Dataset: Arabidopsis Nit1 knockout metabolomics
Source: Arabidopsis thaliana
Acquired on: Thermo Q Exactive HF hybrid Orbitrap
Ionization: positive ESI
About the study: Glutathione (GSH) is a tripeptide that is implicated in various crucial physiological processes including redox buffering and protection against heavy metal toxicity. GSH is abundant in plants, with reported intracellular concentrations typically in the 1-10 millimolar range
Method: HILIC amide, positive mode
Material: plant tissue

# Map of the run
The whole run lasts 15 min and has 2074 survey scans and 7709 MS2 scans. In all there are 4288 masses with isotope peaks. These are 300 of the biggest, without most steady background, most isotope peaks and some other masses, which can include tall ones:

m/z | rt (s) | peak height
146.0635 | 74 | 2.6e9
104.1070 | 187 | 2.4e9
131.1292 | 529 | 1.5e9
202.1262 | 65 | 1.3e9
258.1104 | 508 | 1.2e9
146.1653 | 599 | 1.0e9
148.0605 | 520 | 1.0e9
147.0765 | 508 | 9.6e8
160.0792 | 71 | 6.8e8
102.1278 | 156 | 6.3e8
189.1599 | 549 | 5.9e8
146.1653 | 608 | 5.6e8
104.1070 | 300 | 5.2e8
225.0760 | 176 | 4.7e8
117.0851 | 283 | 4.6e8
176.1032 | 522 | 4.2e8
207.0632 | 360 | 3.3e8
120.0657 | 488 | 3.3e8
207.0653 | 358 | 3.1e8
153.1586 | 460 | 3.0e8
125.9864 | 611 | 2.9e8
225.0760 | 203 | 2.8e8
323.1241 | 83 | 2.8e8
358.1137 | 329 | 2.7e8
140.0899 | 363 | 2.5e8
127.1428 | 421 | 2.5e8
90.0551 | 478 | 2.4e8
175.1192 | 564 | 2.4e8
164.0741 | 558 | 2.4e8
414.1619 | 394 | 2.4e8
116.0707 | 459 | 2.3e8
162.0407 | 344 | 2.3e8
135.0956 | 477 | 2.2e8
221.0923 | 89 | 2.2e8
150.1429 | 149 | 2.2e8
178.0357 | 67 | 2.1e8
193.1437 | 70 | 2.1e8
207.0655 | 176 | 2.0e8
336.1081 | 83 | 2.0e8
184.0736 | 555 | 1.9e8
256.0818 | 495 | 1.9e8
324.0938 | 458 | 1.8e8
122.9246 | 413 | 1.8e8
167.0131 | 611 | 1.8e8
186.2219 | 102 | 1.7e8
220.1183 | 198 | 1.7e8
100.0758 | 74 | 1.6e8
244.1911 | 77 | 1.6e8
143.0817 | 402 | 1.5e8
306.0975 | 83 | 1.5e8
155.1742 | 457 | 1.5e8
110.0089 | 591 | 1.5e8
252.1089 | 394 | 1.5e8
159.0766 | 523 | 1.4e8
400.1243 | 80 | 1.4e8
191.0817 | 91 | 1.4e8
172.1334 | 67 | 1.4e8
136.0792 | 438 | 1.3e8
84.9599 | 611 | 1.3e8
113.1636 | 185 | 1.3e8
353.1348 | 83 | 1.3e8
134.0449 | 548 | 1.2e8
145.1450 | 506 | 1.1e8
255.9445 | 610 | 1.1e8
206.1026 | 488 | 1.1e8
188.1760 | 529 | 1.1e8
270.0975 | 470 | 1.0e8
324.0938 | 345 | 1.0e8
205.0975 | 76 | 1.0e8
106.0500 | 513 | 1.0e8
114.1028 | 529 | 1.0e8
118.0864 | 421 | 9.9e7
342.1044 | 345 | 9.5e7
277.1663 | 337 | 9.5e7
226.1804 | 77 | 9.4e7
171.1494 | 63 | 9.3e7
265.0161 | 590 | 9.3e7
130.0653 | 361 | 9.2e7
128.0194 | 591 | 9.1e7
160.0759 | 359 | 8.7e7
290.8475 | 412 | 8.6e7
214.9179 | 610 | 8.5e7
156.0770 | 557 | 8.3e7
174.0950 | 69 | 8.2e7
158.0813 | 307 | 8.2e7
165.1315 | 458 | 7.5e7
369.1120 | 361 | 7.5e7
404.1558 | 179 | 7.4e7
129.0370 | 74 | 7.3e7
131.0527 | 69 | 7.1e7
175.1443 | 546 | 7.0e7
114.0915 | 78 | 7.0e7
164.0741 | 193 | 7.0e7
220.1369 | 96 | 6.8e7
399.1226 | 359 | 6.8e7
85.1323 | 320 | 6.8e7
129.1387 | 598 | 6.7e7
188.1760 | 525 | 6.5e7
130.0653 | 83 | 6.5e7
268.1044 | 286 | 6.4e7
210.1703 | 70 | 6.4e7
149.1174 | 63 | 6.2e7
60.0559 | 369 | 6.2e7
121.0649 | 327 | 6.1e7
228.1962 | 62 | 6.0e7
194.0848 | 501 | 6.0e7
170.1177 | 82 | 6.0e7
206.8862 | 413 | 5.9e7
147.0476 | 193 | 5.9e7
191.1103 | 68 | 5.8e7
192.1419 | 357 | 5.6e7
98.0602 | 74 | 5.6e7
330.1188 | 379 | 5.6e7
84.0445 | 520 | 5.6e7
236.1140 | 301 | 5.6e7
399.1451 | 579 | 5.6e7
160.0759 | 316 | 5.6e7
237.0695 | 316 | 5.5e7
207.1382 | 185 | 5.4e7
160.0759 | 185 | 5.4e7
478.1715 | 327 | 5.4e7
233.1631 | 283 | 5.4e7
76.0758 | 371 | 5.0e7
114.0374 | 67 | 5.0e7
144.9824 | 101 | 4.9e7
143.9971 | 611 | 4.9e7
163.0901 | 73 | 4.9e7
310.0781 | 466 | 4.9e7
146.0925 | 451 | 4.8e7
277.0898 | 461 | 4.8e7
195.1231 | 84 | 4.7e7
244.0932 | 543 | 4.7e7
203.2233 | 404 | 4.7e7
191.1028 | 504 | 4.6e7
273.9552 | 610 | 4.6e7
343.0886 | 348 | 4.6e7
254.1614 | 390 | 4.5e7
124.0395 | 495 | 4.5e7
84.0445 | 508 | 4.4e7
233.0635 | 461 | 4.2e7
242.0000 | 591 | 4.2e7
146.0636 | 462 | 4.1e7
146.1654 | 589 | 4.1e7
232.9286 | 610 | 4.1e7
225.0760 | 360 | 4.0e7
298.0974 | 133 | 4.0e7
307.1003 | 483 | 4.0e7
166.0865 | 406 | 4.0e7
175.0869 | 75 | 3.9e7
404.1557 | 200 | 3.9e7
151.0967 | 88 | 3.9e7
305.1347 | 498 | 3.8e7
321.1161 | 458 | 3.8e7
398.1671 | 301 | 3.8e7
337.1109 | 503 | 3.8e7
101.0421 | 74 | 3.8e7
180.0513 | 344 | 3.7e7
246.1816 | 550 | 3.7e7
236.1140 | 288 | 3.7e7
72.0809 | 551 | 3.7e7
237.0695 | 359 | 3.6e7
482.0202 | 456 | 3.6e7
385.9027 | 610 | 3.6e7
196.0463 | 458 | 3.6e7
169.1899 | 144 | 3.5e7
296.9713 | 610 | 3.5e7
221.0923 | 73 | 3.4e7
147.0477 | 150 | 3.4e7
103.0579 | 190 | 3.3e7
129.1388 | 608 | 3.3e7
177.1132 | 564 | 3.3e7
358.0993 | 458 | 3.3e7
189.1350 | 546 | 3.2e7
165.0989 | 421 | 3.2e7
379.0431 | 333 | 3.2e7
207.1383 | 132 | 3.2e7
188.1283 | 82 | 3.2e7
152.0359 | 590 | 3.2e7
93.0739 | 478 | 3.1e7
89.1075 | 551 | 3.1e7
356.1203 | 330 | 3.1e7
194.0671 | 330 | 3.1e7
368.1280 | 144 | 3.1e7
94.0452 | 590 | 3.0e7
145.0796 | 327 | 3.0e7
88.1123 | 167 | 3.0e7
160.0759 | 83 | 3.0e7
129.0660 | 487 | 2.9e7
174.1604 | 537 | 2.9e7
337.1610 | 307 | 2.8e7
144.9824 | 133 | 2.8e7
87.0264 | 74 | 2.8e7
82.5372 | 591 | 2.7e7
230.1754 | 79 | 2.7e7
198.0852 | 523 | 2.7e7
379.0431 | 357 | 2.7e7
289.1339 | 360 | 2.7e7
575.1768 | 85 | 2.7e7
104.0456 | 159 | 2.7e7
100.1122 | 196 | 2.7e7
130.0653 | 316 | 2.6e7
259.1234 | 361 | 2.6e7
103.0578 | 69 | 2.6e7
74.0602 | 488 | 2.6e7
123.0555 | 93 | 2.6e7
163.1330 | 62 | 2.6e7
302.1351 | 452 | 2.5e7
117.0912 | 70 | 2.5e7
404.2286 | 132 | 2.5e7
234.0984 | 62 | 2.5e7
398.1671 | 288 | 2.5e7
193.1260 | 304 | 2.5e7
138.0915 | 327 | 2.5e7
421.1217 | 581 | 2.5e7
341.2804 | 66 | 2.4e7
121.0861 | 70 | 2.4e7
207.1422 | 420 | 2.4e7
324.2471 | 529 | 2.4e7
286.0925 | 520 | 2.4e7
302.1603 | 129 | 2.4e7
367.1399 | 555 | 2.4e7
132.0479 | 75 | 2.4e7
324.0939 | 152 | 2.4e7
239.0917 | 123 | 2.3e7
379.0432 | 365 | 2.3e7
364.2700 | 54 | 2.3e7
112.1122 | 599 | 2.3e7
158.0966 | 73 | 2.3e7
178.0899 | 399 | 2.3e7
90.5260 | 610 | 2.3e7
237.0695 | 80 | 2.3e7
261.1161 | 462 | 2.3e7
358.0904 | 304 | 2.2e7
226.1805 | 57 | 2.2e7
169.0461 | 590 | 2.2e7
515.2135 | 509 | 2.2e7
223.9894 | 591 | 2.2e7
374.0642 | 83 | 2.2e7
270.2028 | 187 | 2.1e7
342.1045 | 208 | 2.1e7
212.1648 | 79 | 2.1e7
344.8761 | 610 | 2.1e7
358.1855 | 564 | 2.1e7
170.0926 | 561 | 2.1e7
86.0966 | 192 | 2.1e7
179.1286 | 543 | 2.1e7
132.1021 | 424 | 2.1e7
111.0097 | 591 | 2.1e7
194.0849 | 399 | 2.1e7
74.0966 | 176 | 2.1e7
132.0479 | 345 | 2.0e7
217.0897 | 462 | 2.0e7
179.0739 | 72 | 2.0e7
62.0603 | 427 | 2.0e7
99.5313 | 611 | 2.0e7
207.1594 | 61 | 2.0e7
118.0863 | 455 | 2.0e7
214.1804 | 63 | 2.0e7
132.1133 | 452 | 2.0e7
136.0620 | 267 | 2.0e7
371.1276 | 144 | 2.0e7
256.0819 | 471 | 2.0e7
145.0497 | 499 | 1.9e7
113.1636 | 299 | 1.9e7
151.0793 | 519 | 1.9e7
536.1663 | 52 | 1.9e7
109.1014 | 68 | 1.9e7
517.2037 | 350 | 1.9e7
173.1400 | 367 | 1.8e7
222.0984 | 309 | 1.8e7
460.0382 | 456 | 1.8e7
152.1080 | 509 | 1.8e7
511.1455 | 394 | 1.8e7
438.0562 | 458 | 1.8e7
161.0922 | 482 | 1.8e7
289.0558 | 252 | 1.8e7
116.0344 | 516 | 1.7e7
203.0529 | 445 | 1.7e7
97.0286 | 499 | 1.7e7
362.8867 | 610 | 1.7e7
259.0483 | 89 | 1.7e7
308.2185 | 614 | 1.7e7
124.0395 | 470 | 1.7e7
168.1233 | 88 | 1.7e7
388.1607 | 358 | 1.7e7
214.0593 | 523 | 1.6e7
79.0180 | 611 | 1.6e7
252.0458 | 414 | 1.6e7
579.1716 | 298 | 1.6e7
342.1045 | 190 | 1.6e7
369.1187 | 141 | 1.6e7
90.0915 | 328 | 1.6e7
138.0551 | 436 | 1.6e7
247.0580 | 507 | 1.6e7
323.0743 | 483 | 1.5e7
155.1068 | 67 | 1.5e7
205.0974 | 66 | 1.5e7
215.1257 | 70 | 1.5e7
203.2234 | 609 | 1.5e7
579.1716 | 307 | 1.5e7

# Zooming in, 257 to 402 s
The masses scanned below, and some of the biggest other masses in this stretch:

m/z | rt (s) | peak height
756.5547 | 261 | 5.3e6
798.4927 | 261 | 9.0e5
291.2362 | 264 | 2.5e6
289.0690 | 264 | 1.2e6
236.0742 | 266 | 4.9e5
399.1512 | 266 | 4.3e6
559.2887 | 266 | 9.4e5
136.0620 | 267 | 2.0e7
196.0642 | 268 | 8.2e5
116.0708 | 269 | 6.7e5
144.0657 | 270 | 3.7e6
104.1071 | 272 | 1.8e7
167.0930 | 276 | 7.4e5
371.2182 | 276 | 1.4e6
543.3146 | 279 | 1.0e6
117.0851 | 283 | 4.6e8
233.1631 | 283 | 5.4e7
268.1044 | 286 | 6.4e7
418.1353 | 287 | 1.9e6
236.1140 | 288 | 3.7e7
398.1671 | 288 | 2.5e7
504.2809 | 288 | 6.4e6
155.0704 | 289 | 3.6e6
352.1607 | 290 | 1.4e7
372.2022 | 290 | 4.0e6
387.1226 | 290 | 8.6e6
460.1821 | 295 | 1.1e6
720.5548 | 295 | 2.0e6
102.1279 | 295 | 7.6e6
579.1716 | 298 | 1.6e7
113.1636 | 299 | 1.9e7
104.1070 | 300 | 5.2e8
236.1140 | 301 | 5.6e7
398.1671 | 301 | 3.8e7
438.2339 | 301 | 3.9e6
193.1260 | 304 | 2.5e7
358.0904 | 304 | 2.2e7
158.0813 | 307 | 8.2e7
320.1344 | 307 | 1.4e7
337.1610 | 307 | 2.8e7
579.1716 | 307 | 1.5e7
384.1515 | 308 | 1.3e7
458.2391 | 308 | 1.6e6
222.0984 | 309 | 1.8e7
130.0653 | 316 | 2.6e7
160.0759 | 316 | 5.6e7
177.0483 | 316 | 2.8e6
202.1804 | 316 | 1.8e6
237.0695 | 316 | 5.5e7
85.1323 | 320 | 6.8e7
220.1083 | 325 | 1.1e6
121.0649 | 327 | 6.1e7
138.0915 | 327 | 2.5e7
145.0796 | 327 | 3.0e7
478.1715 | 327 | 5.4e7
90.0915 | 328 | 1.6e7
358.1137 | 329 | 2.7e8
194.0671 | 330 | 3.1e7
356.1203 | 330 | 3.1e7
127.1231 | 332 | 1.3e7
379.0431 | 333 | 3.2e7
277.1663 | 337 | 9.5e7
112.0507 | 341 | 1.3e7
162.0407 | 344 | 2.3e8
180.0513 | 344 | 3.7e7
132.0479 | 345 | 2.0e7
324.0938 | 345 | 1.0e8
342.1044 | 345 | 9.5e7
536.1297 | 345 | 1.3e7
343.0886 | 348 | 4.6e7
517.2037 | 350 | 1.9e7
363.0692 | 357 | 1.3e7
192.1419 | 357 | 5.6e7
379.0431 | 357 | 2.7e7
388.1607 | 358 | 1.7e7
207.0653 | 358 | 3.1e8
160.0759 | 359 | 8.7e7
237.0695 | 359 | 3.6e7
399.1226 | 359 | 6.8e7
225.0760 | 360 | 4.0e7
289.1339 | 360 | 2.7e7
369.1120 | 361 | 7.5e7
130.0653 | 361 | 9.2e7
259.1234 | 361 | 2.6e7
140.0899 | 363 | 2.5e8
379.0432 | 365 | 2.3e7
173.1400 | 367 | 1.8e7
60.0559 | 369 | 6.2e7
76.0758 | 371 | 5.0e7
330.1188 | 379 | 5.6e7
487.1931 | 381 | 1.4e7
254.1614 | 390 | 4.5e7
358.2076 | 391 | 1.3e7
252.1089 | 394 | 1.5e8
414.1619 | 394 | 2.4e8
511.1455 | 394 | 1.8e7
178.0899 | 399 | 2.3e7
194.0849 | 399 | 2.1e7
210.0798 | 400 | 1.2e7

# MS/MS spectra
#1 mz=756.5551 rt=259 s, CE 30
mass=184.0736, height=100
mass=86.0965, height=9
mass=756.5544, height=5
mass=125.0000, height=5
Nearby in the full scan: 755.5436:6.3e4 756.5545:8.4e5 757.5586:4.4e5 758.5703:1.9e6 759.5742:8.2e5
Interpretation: Ion C42H79NO8P+, likely [M+H]+ of C42H78NO8P; structure open. Confidence 0.93. Class: Glycerophospholipids.
Annotated peaks:
  86.0965 C5H12N+
  125.0000 C2H6O4P+
  184.0736 C5H15NO4P+
  756.5544 C42H79NO8P+ precursor

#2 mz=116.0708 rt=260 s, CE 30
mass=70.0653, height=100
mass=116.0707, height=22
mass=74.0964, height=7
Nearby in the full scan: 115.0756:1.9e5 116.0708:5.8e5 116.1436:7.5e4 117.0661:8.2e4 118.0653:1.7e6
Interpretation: Ion C5H10NO2+, likely [M+H]+ of C5H9NO2; structure open. Confidence 0.83. Class: Carboxylic acids and derivatives.
Chance of each structure for C5H9NO2 [M+H]+:
  Proline, O=C(O)C1CCCN1, p=0.41
  none of these, p=0.59
Annotated peaks:
  70.0653 C4H8N+ (CH2O2 lost)
  116.0707 C5H10NO2+ precursor

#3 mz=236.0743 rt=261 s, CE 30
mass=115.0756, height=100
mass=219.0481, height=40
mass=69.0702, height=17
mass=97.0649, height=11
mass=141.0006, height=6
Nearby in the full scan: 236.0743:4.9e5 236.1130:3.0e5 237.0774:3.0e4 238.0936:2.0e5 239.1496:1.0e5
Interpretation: Likely Diphenylsulfone, O=S(=O)(c1ccccc1)c1ccccc1 (C12H10O2S, [M+NH4]+). Confidence 0.86.
Chance of each structure for C12H10O2S [M+NH4]+:
  Diphenylsulfone, O=S(=O)(c1ccccc1)c1ccccc1, p=0.86
  none of these, p=0.14
Annotated peaks:
  69.0702 C5H9+ (C7H5NO2S lost)
  97.0649 C6H9O+ (C6H5NOS lost)
  115.0756 C6H11O2+ (C6H3NS lost)
  141.0006 C6H5O2S+ (C6H9N lost)
  219.0481 C12H11O2S+ (NH3 lost)

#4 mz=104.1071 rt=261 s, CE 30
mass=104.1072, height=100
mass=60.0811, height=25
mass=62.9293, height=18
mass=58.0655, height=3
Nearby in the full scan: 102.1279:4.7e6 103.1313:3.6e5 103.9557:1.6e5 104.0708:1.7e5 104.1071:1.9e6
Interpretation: Likely Choline, C[N+](C)(C)CCO (C5H14NO, [M]+). Confidence 0.81. Class: Organonitrogen compounds.
Chance of each structure for C5H14NO [M]+:
  Choline, C[N+](C)(C)CCO, p=0.81
  none of these, p=0.19
Annotated peaks:
  58.0655 C3H8N+ dimethyliminium
  60.0811 C3H10N+ protonated trimethylamine
  104.1072 C5H14NO+ precursor

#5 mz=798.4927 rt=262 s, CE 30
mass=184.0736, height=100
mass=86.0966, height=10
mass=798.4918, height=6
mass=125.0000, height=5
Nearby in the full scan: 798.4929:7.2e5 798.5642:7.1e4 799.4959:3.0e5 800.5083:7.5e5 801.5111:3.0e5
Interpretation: Ion formula probably C42H73NO11P+. Confidence 0.70. Class: Glycerophospholipids.
Annotated peaks:
  86.0966 C5H12N+
  125.0000 C2H6O4P+
  184.0736 C5H15NO4P+
  798.4918 C42H73NO11P+ precursor

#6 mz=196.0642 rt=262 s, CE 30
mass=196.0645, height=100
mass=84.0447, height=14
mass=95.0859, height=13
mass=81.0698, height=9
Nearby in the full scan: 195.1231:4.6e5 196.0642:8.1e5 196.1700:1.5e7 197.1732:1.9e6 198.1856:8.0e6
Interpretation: Likely MES, O=S(=O)(O)CCN1CCOCC1 (C6H13NO4S, [M+H]+). This scan alone may not settle the call. Confidence 0.88. The spectrum may be mixed.
Chance of each structure for C6H13NO4S [M+H]+:
  MES, O=S(=O)(O)CCN1CCOCC1, p=0.88
  none of these, p=0.12
Annotated peaks:
  81.0698 C6H9+
  84.0447 C4H6NO+
  196.0645 C6H14NO4S+ precursor

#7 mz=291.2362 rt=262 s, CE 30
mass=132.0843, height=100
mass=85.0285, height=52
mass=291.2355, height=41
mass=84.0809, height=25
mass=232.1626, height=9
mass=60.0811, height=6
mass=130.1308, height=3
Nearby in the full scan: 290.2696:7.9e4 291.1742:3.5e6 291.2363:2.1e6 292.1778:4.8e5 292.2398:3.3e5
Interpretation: Low-mass fragments fit 85.0285 C4H5O2+, 84.0809 C5H10N+, 60.0811 C3H10N+. Commonly read as 85.0285 (the acylcarnitine marker), 84.0809 (lysine or pipecolate immonium), though other structures fit. No confident formula. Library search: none. The spectrum may be mixed.

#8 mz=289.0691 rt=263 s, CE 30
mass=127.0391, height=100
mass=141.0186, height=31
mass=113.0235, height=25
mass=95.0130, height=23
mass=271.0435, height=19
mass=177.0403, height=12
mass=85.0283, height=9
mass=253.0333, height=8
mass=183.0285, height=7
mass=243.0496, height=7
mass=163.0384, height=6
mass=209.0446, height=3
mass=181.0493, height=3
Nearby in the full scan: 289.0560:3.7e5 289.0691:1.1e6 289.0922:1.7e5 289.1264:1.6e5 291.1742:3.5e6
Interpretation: Ion C10H18KO7+, likely [M+K]+ of C10H18O7; structure open. Another ion of the same compound would help confirm this. Confidence 0.89.
Annotated peaks:
  85.0283 C4H5O2+
  95.0130 C5H3O2+
  113.0235 C5H5O3+
  127.0391 C6H7O3+
  141.0186 C6H5O4+
  163.0384 C9H7O3+
  177.0403 C6H9O6+ (C4H9KO lost)

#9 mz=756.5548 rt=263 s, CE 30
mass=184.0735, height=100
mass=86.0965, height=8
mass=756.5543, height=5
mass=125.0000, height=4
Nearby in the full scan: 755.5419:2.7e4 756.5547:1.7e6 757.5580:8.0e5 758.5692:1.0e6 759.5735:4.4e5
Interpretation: Ion C42H79NO8P+, likely [M+H]+ of C42H78NO8P; structure open. Confidence 0.93. Class: Glycerophospholipids.
Annotated peaks:
  86.0965 C5H12N+
  184.0735 C5H15NO4P+
  756.5543 C42H79NO8P+ precursor

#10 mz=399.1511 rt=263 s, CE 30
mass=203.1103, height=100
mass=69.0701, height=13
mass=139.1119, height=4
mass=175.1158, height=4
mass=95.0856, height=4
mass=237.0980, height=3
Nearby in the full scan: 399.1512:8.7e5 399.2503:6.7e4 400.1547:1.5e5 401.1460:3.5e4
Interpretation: Ion formula probably C16H31O7S2+. Confidence 0.51.
Annotated peaks:
  69.0701 C5H9+
  139.1119 C9H15O+
  175.1158 C9H19OS+
  203.1103 C10H19O2S+ (C6H12O5S lost)

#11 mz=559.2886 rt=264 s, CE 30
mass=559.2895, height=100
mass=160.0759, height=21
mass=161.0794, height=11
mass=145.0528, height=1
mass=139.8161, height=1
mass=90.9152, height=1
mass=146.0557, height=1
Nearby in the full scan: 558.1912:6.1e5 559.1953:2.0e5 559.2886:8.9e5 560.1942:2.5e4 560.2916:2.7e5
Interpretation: No confident formula. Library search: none.

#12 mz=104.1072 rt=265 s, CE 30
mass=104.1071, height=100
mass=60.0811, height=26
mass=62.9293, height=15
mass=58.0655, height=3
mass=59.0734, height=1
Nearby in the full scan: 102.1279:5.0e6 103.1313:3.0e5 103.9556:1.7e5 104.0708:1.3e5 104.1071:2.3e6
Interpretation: Likely Choline, C[N+](C)(C)CCO (C5H14NO, [M]+). Confidence 0.81. Class: Organonitrogen compounds.
Chance of each structure for C5H14NO [M]+:
  Choline, C[N+](C)(C)CCO, p=0.81
  none of these, p=0.19
Annotated peaks:
  58.0655 C3H8N+ dimethyliminium
  60.0811 C3H10N+ protonated trimethylamine
  104.1071 C5H14NO+ precursor

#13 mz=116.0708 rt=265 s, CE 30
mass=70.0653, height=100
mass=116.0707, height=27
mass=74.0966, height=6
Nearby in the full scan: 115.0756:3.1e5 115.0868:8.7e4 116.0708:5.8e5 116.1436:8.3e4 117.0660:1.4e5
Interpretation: Ion C5H10NO2+, likely [M+H]+ of C5H9NO2; structure open. Confidence 0.87. Class: Carboxylic acids and derivatives.
Chance of each structure for C5H9NO2 [M+H]+:
  Proline, O=C(O)C1CCCN1, p=0.36
  none of these, p=0.64
Annotated peaks:
  70.0653 C4H8N+ (CH2O2 lost)
  116.0707 C5H10NO2+ precursor

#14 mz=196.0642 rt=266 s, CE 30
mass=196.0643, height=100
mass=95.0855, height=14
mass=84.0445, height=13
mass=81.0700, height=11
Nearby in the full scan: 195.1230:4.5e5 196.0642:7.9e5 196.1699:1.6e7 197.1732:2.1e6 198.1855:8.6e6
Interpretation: Ion formula probably C6H14NO4S+. This scan alone may not settle the call. Confidence 0.87. The spectrum may be mixed.
Annotated peaks:
  81.0700 C6H9+
  84.0445 C4H6NO+
  196.0643 C6H14NO4S+ precursor

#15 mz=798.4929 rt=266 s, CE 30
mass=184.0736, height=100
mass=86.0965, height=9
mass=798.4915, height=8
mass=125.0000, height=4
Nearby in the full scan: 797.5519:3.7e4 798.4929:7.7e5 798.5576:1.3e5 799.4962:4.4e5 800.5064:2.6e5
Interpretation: Ion formula probably C42H73NO11P+. Confidence 0.70. Class: Glycerophospholipids.
Annotated peaks:
  86.0965 C5H12N+
  125.0000 C2H6O4P+
  184.0736 C5H15NO4P+
  798.4915 C42H73NO11P+ precursor

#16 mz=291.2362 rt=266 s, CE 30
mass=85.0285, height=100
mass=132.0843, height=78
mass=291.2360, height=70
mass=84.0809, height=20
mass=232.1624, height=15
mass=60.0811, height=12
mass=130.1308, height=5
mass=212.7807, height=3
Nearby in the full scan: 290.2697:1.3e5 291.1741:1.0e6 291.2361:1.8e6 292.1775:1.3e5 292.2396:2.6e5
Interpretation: Precursor loses C3H9N to 232.1624. Low-mass fragments fit 85.0285 C4H5O2+, 84.0809 C5H10N+, 60.0811 C3H10N+. Commonly read as 85.0285 (the acylcarnitine marker), 84.0809 (lysine or pipecolate immonium), though other structures fit. No confident formula. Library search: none.

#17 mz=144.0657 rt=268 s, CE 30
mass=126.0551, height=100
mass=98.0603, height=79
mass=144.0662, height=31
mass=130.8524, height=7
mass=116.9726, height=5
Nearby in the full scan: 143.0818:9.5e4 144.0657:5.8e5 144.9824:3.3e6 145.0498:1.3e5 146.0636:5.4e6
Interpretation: Ion C6H10NO3+, likely [M+H]+ of C6H9NO3; structure open. Confidence 0.86.
Chance of each structure for C6H9NO3 [M+H]+:
  2-hydroxy-2-azabicyclo[3.1.0]hexane-1-carboxylic acid, O=C(O)C12CC1CCN2O, p=0.06
  3-amino-2-(2-hydroxyethyl)-2H-furan-5-one, NC1=CC(=O)OC1CCO, p=0.03
  3-hydroxy-3,4-dimethylpyrrolidine-2,5-dione, CC1C(=O)NC(=O)C1(C)O, p=0.03
  none of these, p=0.88
Annotated peaks:
  98.0603 C5H8NO+ (CH2O2 lost)
  126.0551 C6H8NO2+ (H2O lost)
  144.0662 C6H10NO3+ precursor

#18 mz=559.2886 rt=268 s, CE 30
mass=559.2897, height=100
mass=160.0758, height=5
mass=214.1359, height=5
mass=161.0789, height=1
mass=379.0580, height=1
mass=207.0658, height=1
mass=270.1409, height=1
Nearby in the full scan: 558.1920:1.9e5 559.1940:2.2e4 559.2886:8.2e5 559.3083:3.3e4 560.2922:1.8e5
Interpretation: No confident formula. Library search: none.

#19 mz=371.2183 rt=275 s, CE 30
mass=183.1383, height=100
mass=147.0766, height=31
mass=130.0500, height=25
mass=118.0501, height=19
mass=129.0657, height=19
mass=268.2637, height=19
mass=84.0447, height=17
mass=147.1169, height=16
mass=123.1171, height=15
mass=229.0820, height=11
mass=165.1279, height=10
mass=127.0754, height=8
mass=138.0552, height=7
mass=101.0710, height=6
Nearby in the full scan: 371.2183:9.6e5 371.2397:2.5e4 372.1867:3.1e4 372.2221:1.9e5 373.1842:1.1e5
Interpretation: Ion C18H31N2O6+, likely [M+H]+ of C18H30N2O6; structure open. Confidence 0.81. Class: Carboxylic acids and derivatives.
Annotated peaks:
  84.0447 C4H6NO+
  101.0710 C4H9N2O+
  118.0501 C4H8NO3+
  123.1171 C9H15+
  127.0754 C7H11O2+
  129.0657 C5H9N2O2+
  130.0500 C5H8NO3+
  138.0552 C7H8NO2+
  147.0766 C5H11N2O3+
  147.1169 C11H15+
  165.1279 C11H17O+
  183.1383 C11H19O2+ (C7H12N2O4 lost)
  229.0820 C9H13N2O5+ (C9H18O lost)

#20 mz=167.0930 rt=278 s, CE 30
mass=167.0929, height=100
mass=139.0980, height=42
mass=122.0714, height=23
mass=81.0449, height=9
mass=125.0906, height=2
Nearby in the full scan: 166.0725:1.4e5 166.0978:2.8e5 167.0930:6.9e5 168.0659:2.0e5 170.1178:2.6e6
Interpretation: Composition C7H11N4O+; not identified further. Confidence 1.00.
Annotated peaks:
  81.0449 C4H5N2+ (C3H6N2O lost)
  122.0714 C6H8N3+ (CH3NO lost)
  139.0980 C6H11N4+ (CO lost)
  167.0929 C7H11N4O+ precursor

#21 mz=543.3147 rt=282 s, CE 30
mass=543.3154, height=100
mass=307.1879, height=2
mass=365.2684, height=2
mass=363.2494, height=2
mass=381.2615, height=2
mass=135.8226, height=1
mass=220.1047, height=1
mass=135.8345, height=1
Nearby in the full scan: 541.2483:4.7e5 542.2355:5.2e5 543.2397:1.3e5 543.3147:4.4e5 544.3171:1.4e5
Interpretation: Ion C26H48NaO10+, likely [M+Na]+ of C26H48O10; structure open. Confidence 0.97.
Annotated peaks:
  307.1879 C16H28NaO4+
  365.2684 C22H37O4+
  381.2615 C20H38NaO5+ (C6H10O5 lost)
  543.3154 C26H48NaO10+ precursor

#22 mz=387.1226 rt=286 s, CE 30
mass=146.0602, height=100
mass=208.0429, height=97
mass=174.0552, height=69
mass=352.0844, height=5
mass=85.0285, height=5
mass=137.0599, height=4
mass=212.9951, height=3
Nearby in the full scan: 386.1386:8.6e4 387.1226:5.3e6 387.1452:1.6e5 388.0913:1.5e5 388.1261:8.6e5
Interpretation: Ion C16H23N2O7S+, likely [M+NH4]+ of C16H19NO7S; structure open. Confidence 0.99.
Annotated peaks:
  85.0285 C4H5O2+
  137.0599 C8H9O2+
  146.0602 C9H8NO+
  174.0552 C10H8NO2+
  208.0429 C10H10NO2S+ (C6H13NO5 lost)
  352.0844 C16H18NO6S+ (H2O + NH3 lost)

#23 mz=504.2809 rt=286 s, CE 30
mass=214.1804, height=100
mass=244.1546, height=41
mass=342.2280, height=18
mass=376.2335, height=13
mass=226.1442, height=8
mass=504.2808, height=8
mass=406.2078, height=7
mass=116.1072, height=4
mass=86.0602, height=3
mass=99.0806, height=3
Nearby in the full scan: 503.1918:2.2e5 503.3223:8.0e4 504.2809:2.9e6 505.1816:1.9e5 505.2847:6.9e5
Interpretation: Ion formula probably C24H42NO10+. Confidence 0.75.
Annotated peaks:
  116.1072 C6H14NO+
  214.1804 C12H24NO2+
  226.1442 C12H20NO3+
  244.1546 C12H22NO4+
  342.2280 C18H32NO5+ (C6H10O5 lost)
  376.2335 C18H34NO7+ (C6H8O3 lost)
  406.2078 C18H32NO9+ (C6H10O lost)
  504.2808 C24H42NO10+ precursor

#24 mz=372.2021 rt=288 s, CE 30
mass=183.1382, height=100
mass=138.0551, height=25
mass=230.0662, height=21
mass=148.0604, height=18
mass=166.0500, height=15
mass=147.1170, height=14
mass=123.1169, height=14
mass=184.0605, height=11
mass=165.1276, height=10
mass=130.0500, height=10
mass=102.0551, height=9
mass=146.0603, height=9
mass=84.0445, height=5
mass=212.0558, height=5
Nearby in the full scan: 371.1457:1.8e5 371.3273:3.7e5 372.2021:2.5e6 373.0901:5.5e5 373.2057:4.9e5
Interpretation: Ion C18H30NO7+, likely [M+H]+ of C18H29NO7; structure open. Confidence 0.76. Class: Carboxylic acids and derivatives.
Annotated peaks:
  84.0445 C4H6NO+
  102.0551 C4H8NO2+
  123.1169 C9H15+
  130.0500 C5H8NO3+
  138.0551 C7H8NO2+
  146.0603 C9H8NO+
  147.1170 C11H15+
  148.0604 C5H10NO4+
  165.1276 C11H17O+
  166.0500 C8H8NO3+
  183.1382 C11H19O2+ (C7H11NO5 lost)
  184.0605 C8H10NO4+ (C10H20O3 lost)
  212.0558 C9H10NO5+ (C9H20O2 lost)
  230.0662 C9H12NO6+ (C9H18O lost)

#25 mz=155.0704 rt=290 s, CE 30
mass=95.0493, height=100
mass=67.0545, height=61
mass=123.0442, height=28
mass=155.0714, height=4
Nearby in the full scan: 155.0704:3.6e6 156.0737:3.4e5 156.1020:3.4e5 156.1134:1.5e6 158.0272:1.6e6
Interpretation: Composition C8H11O3+; not identified further. Confidence 1.00.
Annotated peaks:
  67.0545 C5H7+ (C3H4O3 lost)
  95.0493 C6H7O+ (C2H4O2 lost)
  123.0442 C7H7O2+ (CH4O lost)
  155.0714 C8H11O3+ precursor

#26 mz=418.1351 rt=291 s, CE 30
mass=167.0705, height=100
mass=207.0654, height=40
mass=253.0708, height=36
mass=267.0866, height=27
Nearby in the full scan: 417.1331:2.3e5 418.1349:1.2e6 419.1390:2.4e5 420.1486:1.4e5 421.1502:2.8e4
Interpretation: Ion C17H24NO11+, likely [M+NH4]+ of C17H20O11; structure open. Confidence 0.85.
Annotated peaks:
  167.0705 C9H11O3+
  207.0654 C11H11O4+
  253.0708 C12H13O6+ (C5H11NO5 lost)
  267.0866 C13H15O6+ (C4H9NO5 lost)

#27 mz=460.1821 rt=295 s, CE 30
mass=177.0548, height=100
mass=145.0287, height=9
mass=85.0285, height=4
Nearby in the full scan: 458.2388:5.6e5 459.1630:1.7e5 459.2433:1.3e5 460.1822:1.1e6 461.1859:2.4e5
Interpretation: Ion C20H30NO11+, likely [M+NH4]+ of C20H26O11; structure open. Confidence 0.98. Class: Cinnamic acids and derivatives.
Annotated peaks:
  145.0287 C9H5O2+
  177.0548 C10H9O3+

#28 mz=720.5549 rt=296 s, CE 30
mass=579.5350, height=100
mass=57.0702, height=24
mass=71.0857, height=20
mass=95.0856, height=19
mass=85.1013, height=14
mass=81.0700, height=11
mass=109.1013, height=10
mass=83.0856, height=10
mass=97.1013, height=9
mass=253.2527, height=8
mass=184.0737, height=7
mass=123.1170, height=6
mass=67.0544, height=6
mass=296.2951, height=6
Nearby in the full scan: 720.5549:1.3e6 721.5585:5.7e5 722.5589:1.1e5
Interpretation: Composition C39H79NO8P+; not identified further. Confidence 1.00. Class: Glycerophospholipids.
Annotated peaks:
  57.0702 C4H9+
  67.0544 C5H7+
  71.0857 C5H11+
  81.0700 C6H9+
  83.0856 C6H11+
  85.1013 C6H13+
  95.0856 C7H11+
  97.1013 C7H13+
  109.1013 C8H13+
  123.1170 C9H15+
  184.0737 C5H15NO4P+
  253.2527 C17H33O+
  296.2951 C19H38NO+
  579.5350 C37H71O4+ (C2H8NO4P lost)

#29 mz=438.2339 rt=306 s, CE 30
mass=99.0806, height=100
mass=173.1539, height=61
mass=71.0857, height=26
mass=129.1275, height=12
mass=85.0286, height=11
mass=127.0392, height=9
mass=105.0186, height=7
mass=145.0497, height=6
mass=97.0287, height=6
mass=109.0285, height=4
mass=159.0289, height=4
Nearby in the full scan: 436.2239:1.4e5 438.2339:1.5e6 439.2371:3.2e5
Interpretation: Ion C19H36NO10+, likely [M+NH4]+ of C19H32O10; structure open. Confidence 0.98.
Annotated peaks:
  71.0857 C5H11+
  85.0286 C4H5O2+
  97.0287 C5H5O2+
  99.0806 C6H11O+
  105.0186 C3H5O4+
  109.0285 C6H5O2+
  127.0392 C6H7O3+
  129.1275 C8H17O+
  145.0497 C6H9O4+
  173.1539 C10H21O2+

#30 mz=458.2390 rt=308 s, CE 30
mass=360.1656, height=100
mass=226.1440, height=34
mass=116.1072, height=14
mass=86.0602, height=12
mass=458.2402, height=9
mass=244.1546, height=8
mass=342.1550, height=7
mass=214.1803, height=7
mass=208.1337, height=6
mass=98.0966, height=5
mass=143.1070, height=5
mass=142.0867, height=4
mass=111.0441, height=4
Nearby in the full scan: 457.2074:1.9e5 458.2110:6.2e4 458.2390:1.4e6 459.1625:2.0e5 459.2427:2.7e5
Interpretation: Composition C22H36NO9+; not identified further. Confidence 0.92.
Annotated peaks:
  86.0602 C4H8NO+
  98.0966 C6H12N+
  111.0441 C6H7O2+
  116.1072 C6H14NO+
  142.0867 C7H12NO2+
  143.1070 C8H15O2+
  208.1337 C12H18NO2+
  214.1803 C12H24NO2+
  226.1440 C12H20NO3+
  244.1546 C12H22NO4+
  342.1550 C16H24NO7+ (C6H12O2 lost)
  360.1656 C16H26NO8+ (C6H10O lost)
  458.2402 C22H36NO9+ precursor

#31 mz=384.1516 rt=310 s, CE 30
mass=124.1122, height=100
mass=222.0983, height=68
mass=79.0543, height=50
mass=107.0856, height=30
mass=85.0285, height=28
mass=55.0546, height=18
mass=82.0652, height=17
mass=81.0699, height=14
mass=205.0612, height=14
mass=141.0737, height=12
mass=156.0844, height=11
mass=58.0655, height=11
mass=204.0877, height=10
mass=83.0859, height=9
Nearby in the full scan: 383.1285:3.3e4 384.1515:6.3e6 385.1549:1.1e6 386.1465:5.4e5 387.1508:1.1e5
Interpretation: Ion C15H30NO6S2+, likely [M+H]+ of C15H29NO6S2; structure open. Confidence 0.96.
Chance of each structure for C15H29NO6S2 [M+H]+:
  CSCCCCCCCC(=NO)SC1OC(CO)C(O)C(O)C1O, p=0.50
  none of these, p=0.50
Annotated peaks:
  55.0546 C4H7+
  58.0655 C3H8N+
  79.0543 C6H7+
  81.0699 C6H9+
  82.0652 C5H8N+
  83.0859 C6H11+
  85.0285 C4H5O2+
  107.0856 C8H11+
  124.1122 C8H14N+
  141.0737 C8H13S+
  156.0844 C8H14NS+
  204.0877 C9H18NS2+ (C6H12O6 lost)
  222.0983 C9H20NOS2+ (C6H10O5 lost)

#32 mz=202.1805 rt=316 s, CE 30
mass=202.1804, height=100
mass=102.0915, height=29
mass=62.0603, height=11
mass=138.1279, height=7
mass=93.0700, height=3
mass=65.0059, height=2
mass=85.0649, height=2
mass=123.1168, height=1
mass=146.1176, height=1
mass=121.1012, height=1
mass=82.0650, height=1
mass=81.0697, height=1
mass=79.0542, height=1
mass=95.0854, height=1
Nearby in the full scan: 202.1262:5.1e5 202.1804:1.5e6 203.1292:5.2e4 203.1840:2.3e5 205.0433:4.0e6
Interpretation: Formula C11H23NO2, ion [M+H]+. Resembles 4-Hydroxy-1-(2-hydroxyethyl)-2,2,6,6-tetramethylpiperidine (CC1(C)CC(O)CC(C)(C)N1CCO) but not peak for peak; possibly an isomer.
Annotated peaks:
  62.0603 C2H8NO+ (C9H16O lost)
  81.0697 C6H9+
  85.0649 C5H9O+ (C6H15NO lost)
  102.0915 C5H12NO+ (C6H12O lost)
  123.1168 C9H15+
  146.1176 C7H16NO2+ (C4H8 lost)
  202.1804 C11H24NO2+ precursor

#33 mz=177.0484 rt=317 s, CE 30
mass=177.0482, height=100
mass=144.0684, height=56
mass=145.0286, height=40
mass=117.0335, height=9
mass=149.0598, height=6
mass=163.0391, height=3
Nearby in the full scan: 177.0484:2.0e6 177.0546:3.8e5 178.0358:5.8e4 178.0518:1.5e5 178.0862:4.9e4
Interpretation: Ion formula probably C9H9N2S+. This spectrum alone may not be enough to confirm it. Confidence 0.84.
Annotated peaks:
  144.0684 C9H8N2+•
  177.0482 C9H9N2S+ precursor

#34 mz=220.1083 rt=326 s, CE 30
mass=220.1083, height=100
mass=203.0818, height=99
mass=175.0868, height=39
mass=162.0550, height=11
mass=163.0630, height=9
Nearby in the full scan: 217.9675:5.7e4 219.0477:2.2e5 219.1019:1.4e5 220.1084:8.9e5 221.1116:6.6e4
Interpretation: Composition C11H14N3O2+; not identified further. Confidence 0.98.
Annotated peaks:
  162.0550 C9H8NO2+ (C2H6N2 lost)
  175.0868 C10H11N2O+ (CH3NO lost)
  203.0818 C11H11N2O2+ (NH3 lost)
  220.1083 C11H14N3O2+ precursor

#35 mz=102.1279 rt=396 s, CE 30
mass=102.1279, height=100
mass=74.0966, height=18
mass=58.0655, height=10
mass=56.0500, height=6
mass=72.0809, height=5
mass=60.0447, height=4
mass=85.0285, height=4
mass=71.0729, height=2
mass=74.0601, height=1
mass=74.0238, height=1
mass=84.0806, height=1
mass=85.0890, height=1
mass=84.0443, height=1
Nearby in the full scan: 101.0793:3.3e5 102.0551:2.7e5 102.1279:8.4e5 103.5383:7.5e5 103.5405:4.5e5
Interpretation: [M+H]+ of C6H15N; best candidate, uncertain: Triethylamine, CCN(CC)CC. Confidence 0.52. Class: Organonitrogen compounds.
Chance of each structure for C6H15N [M+H]+:
  Triethylamine, CCN(CC)CC, p=0.52
  none of these, p=0.48
Annotated peaks:
  58.0655 C3H8N+ (C3H8 lost)
  72.0809 C4H10N+ (C2H6 lost)
  74.0966 C4H12N+ (C2H4 lost)
  102.1279 C6H16N+ precursor

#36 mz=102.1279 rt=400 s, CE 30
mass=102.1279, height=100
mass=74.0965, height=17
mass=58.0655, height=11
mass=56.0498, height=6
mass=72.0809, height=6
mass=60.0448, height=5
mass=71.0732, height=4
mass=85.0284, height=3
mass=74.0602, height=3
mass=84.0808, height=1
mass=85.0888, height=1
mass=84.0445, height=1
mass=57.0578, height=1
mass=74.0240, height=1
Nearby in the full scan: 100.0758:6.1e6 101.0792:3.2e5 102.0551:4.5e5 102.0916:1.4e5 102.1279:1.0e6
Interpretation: [M+H]+ of C6H15N; best candidate, uncertain: Triethylamine, CCN(CC)CC. Confidence 0.51. Class: Organonitrogen compounds.
Chance of each structure for C6H15N [M+H]+:
  Triethylamine, CCN(CC)CC, p=0.51
  none of these, p=0.49
Annotated peaks:
  58.0655 C3H8N+ (C3H8 lost)
  72.0809 C4H10N+ (C2H6 lost)
  74.0965 C4H12N+ (C2H4 lost)
  102.1279 C6H16N+ precursor

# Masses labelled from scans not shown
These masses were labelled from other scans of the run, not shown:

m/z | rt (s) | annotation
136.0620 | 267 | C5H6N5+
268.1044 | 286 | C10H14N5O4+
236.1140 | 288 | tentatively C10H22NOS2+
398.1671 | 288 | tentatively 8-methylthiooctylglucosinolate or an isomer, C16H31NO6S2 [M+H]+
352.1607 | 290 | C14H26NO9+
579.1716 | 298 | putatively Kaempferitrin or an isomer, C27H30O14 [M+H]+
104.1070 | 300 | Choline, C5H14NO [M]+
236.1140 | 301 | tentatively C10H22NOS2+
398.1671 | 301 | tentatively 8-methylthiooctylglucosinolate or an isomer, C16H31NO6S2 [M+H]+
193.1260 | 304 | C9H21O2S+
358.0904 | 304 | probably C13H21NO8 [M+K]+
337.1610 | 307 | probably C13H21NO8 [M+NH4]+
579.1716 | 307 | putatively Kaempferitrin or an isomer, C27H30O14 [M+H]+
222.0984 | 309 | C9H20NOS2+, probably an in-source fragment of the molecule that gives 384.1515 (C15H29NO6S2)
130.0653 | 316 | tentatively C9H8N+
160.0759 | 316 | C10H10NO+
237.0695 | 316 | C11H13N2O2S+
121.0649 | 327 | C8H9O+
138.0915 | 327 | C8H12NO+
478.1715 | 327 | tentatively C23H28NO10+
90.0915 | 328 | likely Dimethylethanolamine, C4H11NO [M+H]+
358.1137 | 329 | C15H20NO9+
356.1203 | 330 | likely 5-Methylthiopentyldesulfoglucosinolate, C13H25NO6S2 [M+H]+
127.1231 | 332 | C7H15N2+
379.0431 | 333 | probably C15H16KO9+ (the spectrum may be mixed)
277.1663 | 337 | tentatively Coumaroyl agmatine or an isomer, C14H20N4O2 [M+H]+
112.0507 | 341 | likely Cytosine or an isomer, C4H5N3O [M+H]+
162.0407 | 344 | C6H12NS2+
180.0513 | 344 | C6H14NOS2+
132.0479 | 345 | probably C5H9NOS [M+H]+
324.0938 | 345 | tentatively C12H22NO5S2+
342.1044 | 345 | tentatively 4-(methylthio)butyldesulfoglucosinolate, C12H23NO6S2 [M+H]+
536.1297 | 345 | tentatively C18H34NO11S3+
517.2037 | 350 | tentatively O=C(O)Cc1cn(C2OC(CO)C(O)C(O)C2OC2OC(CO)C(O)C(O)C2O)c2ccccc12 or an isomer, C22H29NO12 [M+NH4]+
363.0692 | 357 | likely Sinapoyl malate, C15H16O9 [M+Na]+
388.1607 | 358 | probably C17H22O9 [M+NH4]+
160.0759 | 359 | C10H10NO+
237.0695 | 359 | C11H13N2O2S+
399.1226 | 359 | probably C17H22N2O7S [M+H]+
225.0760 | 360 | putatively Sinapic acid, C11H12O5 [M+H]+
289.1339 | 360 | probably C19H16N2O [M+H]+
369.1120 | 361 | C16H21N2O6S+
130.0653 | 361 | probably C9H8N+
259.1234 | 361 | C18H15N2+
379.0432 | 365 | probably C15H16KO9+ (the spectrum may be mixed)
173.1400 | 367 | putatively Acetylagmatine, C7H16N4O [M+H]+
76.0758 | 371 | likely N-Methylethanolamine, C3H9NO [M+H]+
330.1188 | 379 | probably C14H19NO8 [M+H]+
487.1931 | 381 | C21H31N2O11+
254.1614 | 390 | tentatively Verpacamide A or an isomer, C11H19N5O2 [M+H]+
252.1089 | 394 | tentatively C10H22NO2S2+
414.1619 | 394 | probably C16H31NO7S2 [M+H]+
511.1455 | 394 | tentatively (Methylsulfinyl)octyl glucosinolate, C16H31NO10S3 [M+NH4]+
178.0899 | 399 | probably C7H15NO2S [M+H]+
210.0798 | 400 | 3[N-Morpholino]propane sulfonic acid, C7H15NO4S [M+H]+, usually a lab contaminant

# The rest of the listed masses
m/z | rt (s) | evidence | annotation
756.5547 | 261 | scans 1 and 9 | probably C42H78NO8P [M+H]+
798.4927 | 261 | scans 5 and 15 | tentatively C42H73NO11P+
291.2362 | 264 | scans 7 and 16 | unlabelled
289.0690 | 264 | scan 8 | probably C10H18O7 [M+K]+
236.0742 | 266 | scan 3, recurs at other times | likely Diphenylsulfone, C12H10O2S [M+NH4]+, usually a lab contaminant (perhaps background, or a peak's tail)
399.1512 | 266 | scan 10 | tentatively C16H31O7S2+
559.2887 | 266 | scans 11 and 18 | unlabelled
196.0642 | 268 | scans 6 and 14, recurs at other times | likely MES, C6H13NO4S [M+H]+ (the spectrum may be mixed), usually a lab contaminant (perhaps background, or a peak's tail)
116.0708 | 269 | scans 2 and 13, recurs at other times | probably C5H9NO2 [M+H]+ (perhaps background, or a peak's tail)
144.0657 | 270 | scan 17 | probably C6H9NO3 [M+H]+
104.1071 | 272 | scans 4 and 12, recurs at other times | likely Choline, C5H14NO [M]+ (perhaps background, or a peak's tail)
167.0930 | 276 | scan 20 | C7H11N4O+
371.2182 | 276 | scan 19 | probably C18H30N2O6 [M+H]+
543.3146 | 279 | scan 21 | probably C26H48O10 [M+Na]+
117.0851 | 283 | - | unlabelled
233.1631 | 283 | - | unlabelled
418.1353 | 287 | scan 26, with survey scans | probably an isotope peak of 417.1331, and not the ion that its scan alone suggests
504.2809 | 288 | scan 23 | tentatively C24H42NO10+
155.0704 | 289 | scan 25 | C8H11O3+
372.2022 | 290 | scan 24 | probably C18H29NO7 [M+H]+
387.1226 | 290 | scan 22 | probably C16H19NO7S [M+NH4]+
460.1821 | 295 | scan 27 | probably C20H26O11 [M+NH4]+
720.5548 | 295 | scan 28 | C39H79NO8P+
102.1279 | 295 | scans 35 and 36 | tentatively Triethylamine, C6H15N [M+H]+, usually a lab contaminant
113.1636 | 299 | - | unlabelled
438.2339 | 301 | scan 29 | probably C19H32O10 [M+NH4]+
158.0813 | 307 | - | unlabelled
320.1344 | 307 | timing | probably [M+H]+ of the molecule that gives 337.1610 (C13H21NO8)
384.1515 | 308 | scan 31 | probably C15H29NO6S2 [M+H]+
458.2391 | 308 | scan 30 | C22H36NO9+
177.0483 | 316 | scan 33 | tentatively C9H9N2S+
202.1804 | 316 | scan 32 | tentatively 4-Hydroxy-1-(2-hydroxyethyl)-2,2,6,6-tetramethylpiperidine or an isomer, C11H23NO2 [M+H]+, usually a lab contaminant
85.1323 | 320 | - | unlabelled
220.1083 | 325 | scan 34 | C11H14N3O2+
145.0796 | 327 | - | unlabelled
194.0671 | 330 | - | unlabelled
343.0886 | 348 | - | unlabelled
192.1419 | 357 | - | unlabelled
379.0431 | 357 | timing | probably [M+K]+ of the molecule that gives 363.0692 (likely Sinapoyl malate)
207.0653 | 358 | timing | probably [M+H-H2O]+ of the molecule that gives 225.0760 (putatively Sinapic acid)
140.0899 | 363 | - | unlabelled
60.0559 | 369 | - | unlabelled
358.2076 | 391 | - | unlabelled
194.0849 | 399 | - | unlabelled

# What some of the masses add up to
- At 307 s, 2 masses probably come from one molecule, C13H21NO8: 337.1610 [M+NH4]+ and 320.1344 [M+H]+.
- At 308 s, 2 masses probably come from one molecule, C15H29NO6S2: 384.1515 [M+H]+ and 222.0984 fragment.
- At 357 s, 2 masses probably come from one molecule, likely Sinapoyl malate (C15H16O9): 363.0692 [M+Na]+ and 379.0431 [M+K]+.
- At 360 s, 2 masses probably come from one molecule, putatively Sinapic acid (C11H12O5): 225.0760 [M+H]+ and 207.0653 [M+H-H2O]+.